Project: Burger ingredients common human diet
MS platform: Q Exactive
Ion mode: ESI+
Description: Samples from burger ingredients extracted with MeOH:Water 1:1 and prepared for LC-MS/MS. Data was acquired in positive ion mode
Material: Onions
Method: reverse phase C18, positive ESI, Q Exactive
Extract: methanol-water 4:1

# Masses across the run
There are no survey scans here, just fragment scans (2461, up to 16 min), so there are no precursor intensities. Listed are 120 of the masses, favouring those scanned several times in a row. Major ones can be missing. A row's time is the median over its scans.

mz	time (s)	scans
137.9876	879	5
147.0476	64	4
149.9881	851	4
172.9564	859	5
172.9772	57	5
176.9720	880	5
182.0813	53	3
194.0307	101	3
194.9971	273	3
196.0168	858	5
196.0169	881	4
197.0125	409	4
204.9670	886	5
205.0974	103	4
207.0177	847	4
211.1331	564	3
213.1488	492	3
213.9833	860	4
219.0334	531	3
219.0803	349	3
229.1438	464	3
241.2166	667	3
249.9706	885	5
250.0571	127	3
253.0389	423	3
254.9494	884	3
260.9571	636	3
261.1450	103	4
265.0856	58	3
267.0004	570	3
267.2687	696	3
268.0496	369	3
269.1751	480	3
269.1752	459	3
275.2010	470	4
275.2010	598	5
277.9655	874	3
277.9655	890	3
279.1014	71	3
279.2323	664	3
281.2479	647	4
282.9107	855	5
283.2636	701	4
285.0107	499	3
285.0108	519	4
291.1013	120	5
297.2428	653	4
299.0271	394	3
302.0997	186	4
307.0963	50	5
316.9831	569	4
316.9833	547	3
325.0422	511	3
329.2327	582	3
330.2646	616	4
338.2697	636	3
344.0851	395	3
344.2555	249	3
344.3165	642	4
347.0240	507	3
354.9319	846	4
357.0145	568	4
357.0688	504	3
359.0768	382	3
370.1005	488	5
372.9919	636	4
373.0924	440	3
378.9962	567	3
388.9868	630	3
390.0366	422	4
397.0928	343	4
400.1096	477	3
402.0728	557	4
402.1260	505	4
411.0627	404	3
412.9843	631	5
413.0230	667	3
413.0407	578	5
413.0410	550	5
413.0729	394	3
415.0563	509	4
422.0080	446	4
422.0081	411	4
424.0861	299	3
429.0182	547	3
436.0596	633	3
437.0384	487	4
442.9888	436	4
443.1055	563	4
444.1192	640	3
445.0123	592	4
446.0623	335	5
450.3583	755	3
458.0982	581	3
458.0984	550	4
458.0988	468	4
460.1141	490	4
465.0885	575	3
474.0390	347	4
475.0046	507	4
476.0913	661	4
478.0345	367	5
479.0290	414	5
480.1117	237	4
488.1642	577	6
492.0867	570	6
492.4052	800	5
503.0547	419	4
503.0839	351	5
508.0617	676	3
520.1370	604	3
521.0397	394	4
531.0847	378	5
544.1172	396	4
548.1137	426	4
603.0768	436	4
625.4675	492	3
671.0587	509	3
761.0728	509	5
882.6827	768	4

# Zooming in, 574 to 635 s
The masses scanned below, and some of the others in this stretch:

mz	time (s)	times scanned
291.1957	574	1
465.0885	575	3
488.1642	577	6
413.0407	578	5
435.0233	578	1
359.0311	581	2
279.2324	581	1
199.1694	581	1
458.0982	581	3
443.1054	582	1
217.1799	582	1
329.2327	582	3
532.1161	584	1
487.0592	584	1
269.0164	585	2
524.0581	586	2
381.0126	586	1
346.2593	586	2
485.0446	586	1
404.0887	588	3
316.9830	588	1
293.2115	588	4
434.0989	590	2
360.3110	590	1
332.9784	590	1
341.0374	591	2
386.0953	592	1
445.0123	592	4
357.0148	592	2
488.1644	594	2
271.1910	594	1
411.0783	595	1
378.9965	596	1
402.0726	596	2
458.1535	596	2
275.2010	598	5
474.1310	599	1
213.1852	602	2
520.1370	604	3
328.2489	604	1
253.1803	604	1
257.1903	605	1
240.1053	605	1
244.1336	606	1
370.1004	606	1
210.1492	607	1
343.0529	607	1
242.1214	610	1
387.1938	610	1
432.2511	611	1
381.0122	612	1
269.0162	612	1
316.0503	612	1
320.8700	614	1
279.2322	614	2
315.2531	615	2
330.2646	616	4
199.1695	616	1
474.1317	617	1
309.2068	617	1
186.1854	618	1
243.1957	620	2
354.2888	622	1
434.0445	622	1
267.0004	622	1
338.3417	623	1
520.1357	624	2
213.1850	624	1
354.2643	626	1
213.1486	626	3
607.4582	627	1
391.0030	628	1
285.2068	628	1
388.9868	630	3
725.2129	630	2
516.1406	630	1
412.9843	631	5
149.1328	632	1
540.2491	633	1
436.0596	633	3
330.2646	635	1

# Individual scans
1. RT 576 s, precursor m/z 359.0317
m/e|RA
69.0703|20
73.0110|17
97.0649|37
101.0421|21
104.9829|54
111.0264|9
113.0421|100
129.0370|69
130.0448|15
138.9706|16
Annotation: Small ions: 97.0649 C6H9O+, 69.0703 C5H9+.

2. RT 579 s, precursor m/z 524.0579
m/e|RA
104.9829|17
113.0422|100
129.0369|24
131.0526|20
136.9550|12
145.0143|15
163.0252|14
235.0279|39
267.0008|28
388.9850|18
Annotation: No confident match or formula.

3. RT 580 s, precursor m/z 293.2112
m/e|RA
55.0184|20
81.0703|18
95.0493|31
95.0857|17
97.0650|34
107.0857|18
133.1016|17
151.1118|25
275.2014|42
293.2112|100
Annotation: Ion formula C18H29O3+; adduct and structure open. Class: Fatty Acyls.
Annotated peaks: 293.2112 C18H29O3+ precursor | 275.2014 C18H27O2+ loss of H2O | 151.1118 C10H15O+ | 133.1016 C10H13+ | 107.0857 C8H11+ | 97.0650 C6H9O+ | 95.0857 C7H11+ | 95.0493 C6H7O+ | 81.0703 C6H9+ | 55.0184 C3H3O+

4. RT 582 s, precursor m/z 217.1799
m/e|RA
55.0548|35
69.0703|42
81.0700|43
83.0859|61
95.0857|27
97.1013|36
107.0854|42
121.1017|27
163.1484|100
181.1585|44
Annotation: Likely formula C12H24O3 ([M+H]+, ion C12H25O3+). Class: Fatty Acyls.
Annotated peaks: 181.1585 C12H21O+ loss of 2 H2O | 163.1484 C12H19+ loss of 3 H2O | 121.1017 C9H13+ | 107.0854 C8H11+ | 97.1013 C7H13+ | 95.0857 C7H11+ | 83.0859 C6H11+ | 81.0700 C6H9+ | 69.0703 C5H9+ | 55.0548 C4H7+

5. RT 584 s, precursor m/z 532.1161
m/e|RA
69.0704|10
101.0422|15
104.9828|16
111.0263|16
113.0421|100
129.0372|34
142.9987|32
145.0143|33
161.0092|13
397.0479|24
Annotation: Formula candidates: C18H30NO13S2+ 0.68. Under C18H30NO13S2+: fragments: 397.0479 C10H21O12S2+, 129.0372 C6H9OS+, 113.0421 C6H9S+, 111.0263 C6H7S+, 101.0422 C5H9S+, 69.0704 C5H9+.

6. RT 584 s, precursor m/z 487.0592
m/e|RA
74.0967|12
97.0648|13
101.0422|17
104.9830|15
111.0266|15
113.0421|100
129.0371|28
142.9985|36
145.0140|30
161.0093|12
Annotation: Small ions: 97.0648 C6H9O+, 74.0967 C4H12N+. Formula candidates: C17H19N4O9S2+ 0.09.

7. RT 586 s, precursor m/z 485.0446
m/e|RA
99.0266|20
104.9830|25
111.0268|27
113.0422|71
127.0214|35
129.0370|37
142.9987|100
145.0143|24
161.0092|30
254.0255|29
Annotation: No annotation.

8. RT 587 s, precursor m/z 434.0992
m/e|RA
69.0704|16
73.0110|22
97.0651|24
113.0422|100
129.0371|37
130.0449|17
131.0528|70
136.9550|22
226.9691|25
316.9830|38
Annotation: Small ions: 97.0651 C6H9O+, 69.0704 C5H9+.

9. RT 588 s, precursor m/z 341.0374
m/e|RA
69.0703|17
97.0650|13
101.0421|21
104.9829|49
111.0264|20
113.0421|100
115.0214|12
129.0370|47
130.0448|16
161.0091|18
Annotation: Small ions: 97.0650 C6H9O+, 69.0703 C5H9+.

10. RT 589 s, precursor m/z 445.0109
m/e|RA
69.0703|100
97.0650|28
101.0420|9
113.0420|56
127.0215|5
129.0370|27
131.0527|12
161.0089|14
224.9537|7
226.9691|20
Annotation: Small ions: 97.0650 C6H9O+, 69.0703 C5H9+.

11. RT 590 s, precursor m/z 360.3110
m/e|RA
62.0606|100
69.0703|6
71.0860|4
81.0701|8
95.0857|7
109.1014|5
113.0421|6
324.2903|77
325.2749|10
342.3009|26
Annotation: Likely formula C20H41NO4 ([M+H]+, ion C20H42NO4+).
Candidates for C20H41NO4 [M+H]+, with the chance of each: 9,10-dihydroxy-N-(2-hydroxyethyl)octadecanamide, CCCCCCCCC(O)C(O)CCCCCCCC(=O)NCCO: 0.11 | none of these: 0.89
Annotated peaks: 342.3009 C20H40NO3+ loss of H2O | 325.2749 C20H37O3+ loss of H2O + NH3 | 324.2903 C20H38NO2+ loss of 2 H2O | 109.1014 C8H13+ | 95.0857 C7H11+ | 81.0701 C6H9+ | 71.0860 C5H11+ | 69.0703 C5H9+ | 62.0606 C2H8NO+

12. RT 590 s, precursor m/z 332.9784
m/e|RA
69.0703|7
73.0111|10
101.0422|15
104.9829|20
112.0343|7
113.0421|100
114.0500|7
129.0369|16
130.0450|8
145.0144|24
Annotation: Small ions: 69.0703 C5H9+.

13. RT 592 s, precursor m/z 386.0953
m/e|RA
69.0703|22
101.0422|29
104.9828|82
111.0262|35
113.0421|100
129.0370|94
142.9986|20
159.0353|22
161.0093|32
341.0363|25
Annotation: Losses from the precursor: C2H7N to 341.0363. Small ions: 69.0703 C5H9+. Formula candidates: C13H24NO8S2+ 0.15.

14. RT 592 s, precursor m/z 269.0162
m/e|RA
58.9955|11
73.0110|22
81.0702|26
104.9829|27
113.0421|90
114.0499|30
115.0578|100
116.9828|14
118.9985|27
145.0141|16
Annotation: No confident match or formula.

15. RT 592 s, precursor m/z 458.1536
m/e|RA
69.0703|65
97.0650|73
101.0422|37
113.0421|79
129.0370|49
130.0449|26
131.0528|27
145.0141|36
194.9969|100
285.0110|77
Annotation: Small ions: 97.0650 C6H9O+, 69.0703 C5H9+.

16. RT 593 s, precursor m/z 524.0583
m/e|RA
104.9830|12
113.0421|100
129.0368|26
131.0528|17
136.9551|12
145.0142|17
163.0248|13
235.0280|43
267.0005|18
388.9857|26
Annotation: Unknown.

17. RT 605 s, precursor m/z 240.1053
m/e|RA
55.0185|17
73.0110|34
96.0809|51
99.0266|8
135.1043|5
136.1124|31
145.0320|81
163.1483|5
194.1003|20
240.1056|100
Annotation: Ion formula C12H18NO2S+; adduct and structure open. Class: Carboxylic acids and derivatives.
Annotated peaks: 240.1056 C12H18NO2S+ precursor | 194.1003 C11H16NS+ loss of CH2O2 | 145.0320 C6H9O2S+ loss of C6H9N | 136.1124 C9H14N+ | 99.0266 C5H7S+ | 96.0809 C6H10N+ | 73.0110 C3H5S+ | 55.0185 C3H3O+

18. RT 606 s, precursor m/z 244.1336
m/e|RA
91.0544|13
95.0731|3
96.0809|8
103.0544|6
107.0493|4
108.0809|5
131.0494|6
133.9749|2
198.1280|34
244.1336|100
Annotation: [M+H]+ of C15H17NO2; best candidate, uncertain: 2-(2,5-dimethylpyrrol-1-yl)-3-phenylpropanoic acid, Cc1ccc(C)n1C(Cc1ccccc1)C(=O)O. Class: Phenylpropanoic acids.
Candidates for C15H17NO2 [M+H]+, with the chance of each: 2-(2,5-dimethylpyrrol-1-yl)-3-phenylpropanoic acid, Cc1ccc(C)n1C(Cc1ccccc1)C(=O)O: 0.57 | 2-(3,4-dimethylpyrrol-1-yl)-3-phenylpropanoic acid, Cc1cn(C(Cc2ccccc2)C(=O)O)cc1C: 0.03 | none of these: 0.40
Annotated peaks: 244.1336 C15H18NO2+ precursor | 198.1280 C14H16N+ loss of CH2O2 | 131.0494 C9H7O+ | 108.0809 C7H10N+ | 107.0493 C7H7O+ | 103.0544 C8H7+ | 96.0809 C6H10N+ | 91.0544 C7H7+

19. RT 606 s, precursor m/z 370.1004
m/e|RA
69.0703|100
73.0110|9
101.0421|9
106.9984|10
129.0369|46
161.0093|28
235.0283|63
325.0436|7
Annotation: Small ions: 69.0703 C5H9+.

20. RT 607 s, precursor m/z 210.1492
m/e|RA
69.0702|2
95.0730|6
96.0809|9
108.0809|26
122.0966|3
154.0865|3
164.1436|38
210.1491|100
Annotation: [M+H]+ of C12H19NO2; best candidate, uncertain: 2-(2,5-dimethylpyrrol-1-yl)-4-methylpentanoic acid, Cc1ccc(C)n1C(CC(C)C)C(=O)O. Class: Carboxylic acids and derivatives.
Candidates for C12H19NO2 [M+H]+, with the chance of each: 2-(2,5-dimethylpyrrol-1-yl)-4-methylpentanoic acid, Cc1ccc(C)n1C(CC(C)C)C(=O)O: 0.56 | 2-(2,5-dimethylpyrrol-1-yl)hexanoic acid, CCCCC(C(=O)O)n1c(C)ccc1C: 0.06 | 2-[2,5-dimethyl-1-(2-methylpropyl)pyrrol-3-yl]acetic acid, Cc1cc(CC(=O)O)c(C)n1CC(C)C: 0.03 | none of these: 0.35
Annotated peaks: 210.1491 C12H20NO2+ precursor | 164.1436 C11H18N+ loss of CH2O2 | 154.0865 C8H12NO2+ loss of C4H8 | 122.0966 C8H12N+ loss of C4H8O2 | 108.0809 C7H10N+ | 96.0809 C6H10N+ | 69.0702 C5H9+

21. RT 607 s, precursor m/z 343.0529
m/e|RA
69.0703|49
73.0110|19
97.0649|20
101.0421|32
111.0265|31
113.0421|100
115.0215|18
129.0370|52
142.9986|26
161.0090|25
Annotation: Small ions: 97.0649 C6H9O+, 69.0703 C5H9+. Formula candidates: C12H15N4O4S2+ 0.32.

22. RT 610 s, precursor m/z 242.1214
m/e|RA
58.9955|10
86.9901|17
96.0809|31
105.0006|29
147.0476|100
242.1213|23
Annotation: Formula candidates: C12H20NO2S+ 0.90. The first would be C12H19NO2S as [M+H]+. Under C12H20NO2S+: peaks explained: 147.0476 C6H11O2S+, 105.0006 C3H5O2S+, 96.0809 C6H10N+, 86.9901 C3H3OS+, 58.9955 C2H3S+.

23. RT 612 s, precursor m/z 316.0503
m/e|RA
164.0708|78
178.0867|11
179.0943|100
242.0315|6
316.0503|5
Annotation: Formula candidates: C14H16Cl2NO3+ 0.12.

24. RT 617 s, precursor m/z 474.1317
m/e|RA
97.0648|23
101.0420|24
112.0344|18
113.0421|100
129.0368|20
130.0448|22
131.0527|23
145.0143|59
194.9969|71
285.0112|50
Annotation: Small ions: 97.0648 C6H9O+.

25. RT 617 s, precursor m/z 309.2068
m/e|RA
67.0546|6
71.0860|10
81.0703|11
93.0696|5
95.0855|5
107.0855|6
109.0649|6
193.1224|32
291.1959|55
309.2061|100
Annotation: Best ion formula, uncertain: C18H29O4+.
Annotated peaks: 309.2061 C18H29O4+ precursor | 291.1959 C18H27O3+ loss of H2O | 193.1224 C12H17O2+ | 109.0649 C7H9O+ | 107.0855 C8H11+ | 95.0855 C7H11+ | 93.0696 C7H9+ | 81.0703 C6H9+ | 71.0860 C5H11+ | 67.0546 C5H7+

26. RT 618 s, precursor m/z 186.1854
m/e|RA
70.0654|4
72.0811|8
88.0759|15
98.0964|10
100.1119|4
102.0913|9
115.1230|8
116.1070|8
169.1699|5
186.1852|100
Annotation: Likely formula C11H23NO ([M+H]+, ion C11H24NO+).
Annotated peaks: 186.1852 C11H24NO+ precursor | 116.1070 C6H14NO+ loss of C5H10 | 102.0913 C5H12NO+ loss of C6H12 | 100.1119 C6H14N+ loss of C5H10O | 98.0964 C6H12N+ loss of C5H12O | 88.0759 C4H10NO+ loss of C7H14 | 72.0811 C4H10N+ | 70.0654 C4H8N+

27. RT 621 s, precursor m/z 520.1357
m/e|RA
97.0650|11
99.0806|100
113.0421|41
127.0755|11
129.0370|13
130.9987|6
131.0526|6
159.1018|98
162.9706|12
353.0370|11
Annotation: Small ions: 159.1018 C8H15O3+, 127.0755 C7H11O2+, 99.0806 C6H11O+, 97.0650 C6H9O+.

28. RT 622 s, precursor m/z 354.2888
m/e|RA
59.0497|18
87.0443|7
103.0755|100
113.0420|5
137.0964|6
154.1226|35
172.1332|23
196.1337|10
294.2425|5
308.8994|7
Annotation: Small ions: 154.1226 C9H16NO+, 137.0964 C9H13O+, 103.0755 C5H11O2+, 87.0443 C4H7O2+, 59.0497 C3H7O+.

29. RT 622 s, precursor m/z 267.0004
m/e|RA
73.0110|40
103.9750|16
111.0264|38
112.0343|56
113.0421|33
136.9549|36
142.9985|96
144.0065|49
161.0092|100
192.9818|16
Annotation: Unassigned.

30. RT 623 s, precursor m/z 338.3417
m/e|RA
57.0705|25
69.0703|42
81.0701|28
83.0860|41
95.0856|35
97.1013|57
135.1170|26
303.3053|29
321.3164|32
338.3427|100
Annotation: Likely formula C22H43NO ([M+H]+, ion C22H44NO+). Class: Fatty Acyls.
Annotated peaks: 338.3427 C22H44NO+ precursor | 321.3164 C22H41O+ loss of NH3 | 303.3053 C22H39+ loss of H2O + NH3 | 135.1170 C10H15+ | 97.1013 C7H13+ | 95.0856 C7H11+ | 83.0860 C6H11+ | 81.0701 C6H9+ | 69.0703 C5H9+ | 57.0705 C4H9+

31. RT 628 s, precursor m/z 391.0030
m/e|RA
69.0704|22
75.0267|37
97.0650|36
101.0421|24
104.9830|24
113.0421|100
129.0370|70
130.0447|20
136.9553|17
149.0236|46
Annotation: Small ions: 97.0650 C6H9O+, 69.0704 C5H9+. Formula candidates: C14H12N2NaO6S2+ 0.25; C11H16KN2O7S2+ 0.12.

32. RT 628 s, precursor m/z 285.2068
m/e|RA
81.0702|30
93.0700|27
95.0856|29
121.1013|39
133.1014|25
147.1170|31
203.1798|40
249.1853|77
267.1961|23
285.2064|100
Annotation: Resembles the [M+H]+ spectrum of Nephromopsic acid (CCCCCCCCCCCCCC1OC(=O)C(C)C1C(=O)O, m/z 327.2530); the precursor differs by -C3H6. Ion C16H29O4+, neutral C16H28O4. Suggests C3H6 fewer (shorter chain). Treat the relationship as a lead only.
Annotated peaks: 285.2064 C16H29O4+ precursor | 267.1961 C16H27O3+ loss of H2O | 249.1853 C16H25O2+ loss of 2 H2O | 203.1798 C15H23+ | 147.1170 C11H15+ | 133.1014 C10H13+ | 121.1013 C9H13+ | 95.0856 C7H11+ | 93.0700 C7H9+ | 81.0702 C6H9+

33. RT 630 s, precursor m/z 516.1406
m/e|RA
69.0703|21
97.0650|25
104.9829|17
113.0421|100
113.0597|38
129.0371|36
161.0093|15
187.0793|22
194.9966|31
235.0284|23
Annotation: Small ions: 113.0597 C6H9O2+, 97.0650 C6H9O+, 69.0703 C5H9+.

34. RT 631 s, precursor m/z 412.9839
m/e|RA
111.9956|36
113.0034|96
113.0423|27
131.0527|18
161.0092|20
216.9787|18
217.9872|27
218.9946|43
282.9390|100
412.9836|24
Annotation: No annotation.

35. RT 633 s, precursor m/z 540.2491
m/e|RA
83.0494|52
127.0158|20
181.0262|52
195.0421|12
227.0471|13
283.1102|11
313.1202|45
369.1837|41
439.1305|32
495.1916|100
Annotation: Losses from the precursor: C2H7N to 495.1916. Small ions: 83.0494 C5H7O+.

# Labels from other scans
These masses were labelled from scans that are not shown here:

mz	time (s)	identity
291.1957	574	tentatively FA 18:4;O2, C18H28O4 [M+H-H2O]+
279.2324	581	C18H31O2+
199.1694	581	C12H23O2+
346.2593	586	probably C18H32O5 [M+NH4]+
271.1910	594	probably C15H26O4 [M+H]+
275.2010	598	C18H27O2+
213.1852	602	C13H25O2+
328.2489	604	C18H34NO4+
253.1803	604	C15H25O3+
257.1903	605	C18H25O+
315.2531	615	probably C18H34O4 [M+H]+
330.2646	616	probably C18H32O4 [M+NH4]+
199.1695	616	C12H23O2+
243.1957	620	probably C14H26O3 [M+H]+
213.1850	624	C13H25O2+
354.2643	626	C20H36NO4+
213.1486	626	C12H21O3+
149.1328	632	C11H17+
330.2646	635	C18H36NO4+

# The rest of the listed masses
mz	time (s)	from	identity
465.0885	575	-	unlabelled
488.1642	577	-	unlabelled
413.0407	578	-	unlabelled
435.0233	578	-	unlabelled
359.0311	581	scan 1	unlabelled
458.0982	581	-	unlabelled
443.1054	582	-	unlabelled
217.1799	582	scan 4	probably C12H24O3 [M+H]+
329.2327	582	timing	probably [M+H]+ of the molecule that gives 346.2593 (C18H32O5)
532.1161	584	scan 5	unlabelled
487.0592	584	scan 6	unlabelled
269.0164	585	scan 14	unlabelled
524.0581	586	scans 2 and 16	unlabelled
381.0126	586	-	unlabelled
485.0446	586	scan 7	unlabelled
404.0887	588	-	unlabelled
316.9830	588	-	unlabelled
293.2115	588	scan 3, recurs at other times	C18H29O3+ (perhaps background, or a peak's tail)
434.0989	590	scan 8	unlabelled
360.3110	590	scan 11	probably C20H41NO4 [M+H]+
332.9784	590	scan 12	unlabelled
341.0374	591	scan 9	unlabelled
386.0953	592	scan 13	unlabelled
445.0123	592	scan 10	unlabelled
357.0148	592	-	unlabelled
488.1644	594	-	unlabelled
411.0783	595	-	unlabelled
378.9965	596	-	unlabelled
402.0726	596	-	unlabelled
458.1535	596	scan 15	unlabelled
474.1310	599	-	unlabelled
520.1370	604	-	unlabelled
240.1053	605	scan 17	C12H18NO2S+
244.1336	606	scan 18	tentatively 2-(2,5-dimethylpyrrol-1-yl)-3-phenylpropanoic acid, C15H17NO2 [M+H]+
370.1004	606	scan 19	unlabelled
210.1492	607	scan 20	tentatively 2-(2,5-dimethylpyrrol-1-yl)-4-methylpentanoic acid, C12H19NO2 [M+H]+
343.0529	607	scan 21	unlabelled
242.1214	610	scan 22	unlabelled
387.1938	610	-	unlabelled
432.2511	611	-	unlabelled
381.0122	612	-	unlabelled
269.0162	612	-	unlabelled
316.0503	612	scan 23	unlabelled
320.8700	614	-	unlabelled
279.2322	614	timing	probably [M+H-2H2O]+ of the molecule that gives 315.2531 (C18H34O4)
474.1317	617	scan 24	unlabelled
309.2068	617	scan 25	tentatively C18H29O4+
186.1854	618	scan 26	probably C11H23NO [M+H]+
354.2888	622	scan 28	unlabelled
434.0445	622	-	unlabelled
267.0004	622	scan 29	unlabelled
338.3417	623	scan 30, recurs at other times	probably C22H43NO [M+H]+ (perhaps background, or a peak's tail)
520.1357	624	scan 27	unlabelled
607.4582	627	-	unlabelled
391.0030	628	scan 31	unlabelled
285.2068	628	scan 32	probably C16H28O4 [M+H]+
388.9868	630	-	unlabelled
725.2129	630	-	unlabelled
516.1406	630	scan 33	unlabelled
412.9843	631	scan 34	unlabelled
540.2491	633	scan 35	unlabelled
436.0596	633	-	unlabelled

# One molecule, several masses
- At 586 s, 2 masses probably come from one molecule, C18H32O5: 346.2593 [M+NH4]+ and 329.2327 [M+H]+.
- At 615 s, 2 masses probably come from one molecule, C18H34O4: 315.2531 [M+H]+ and 279.2322 [M+H-2H2O]+.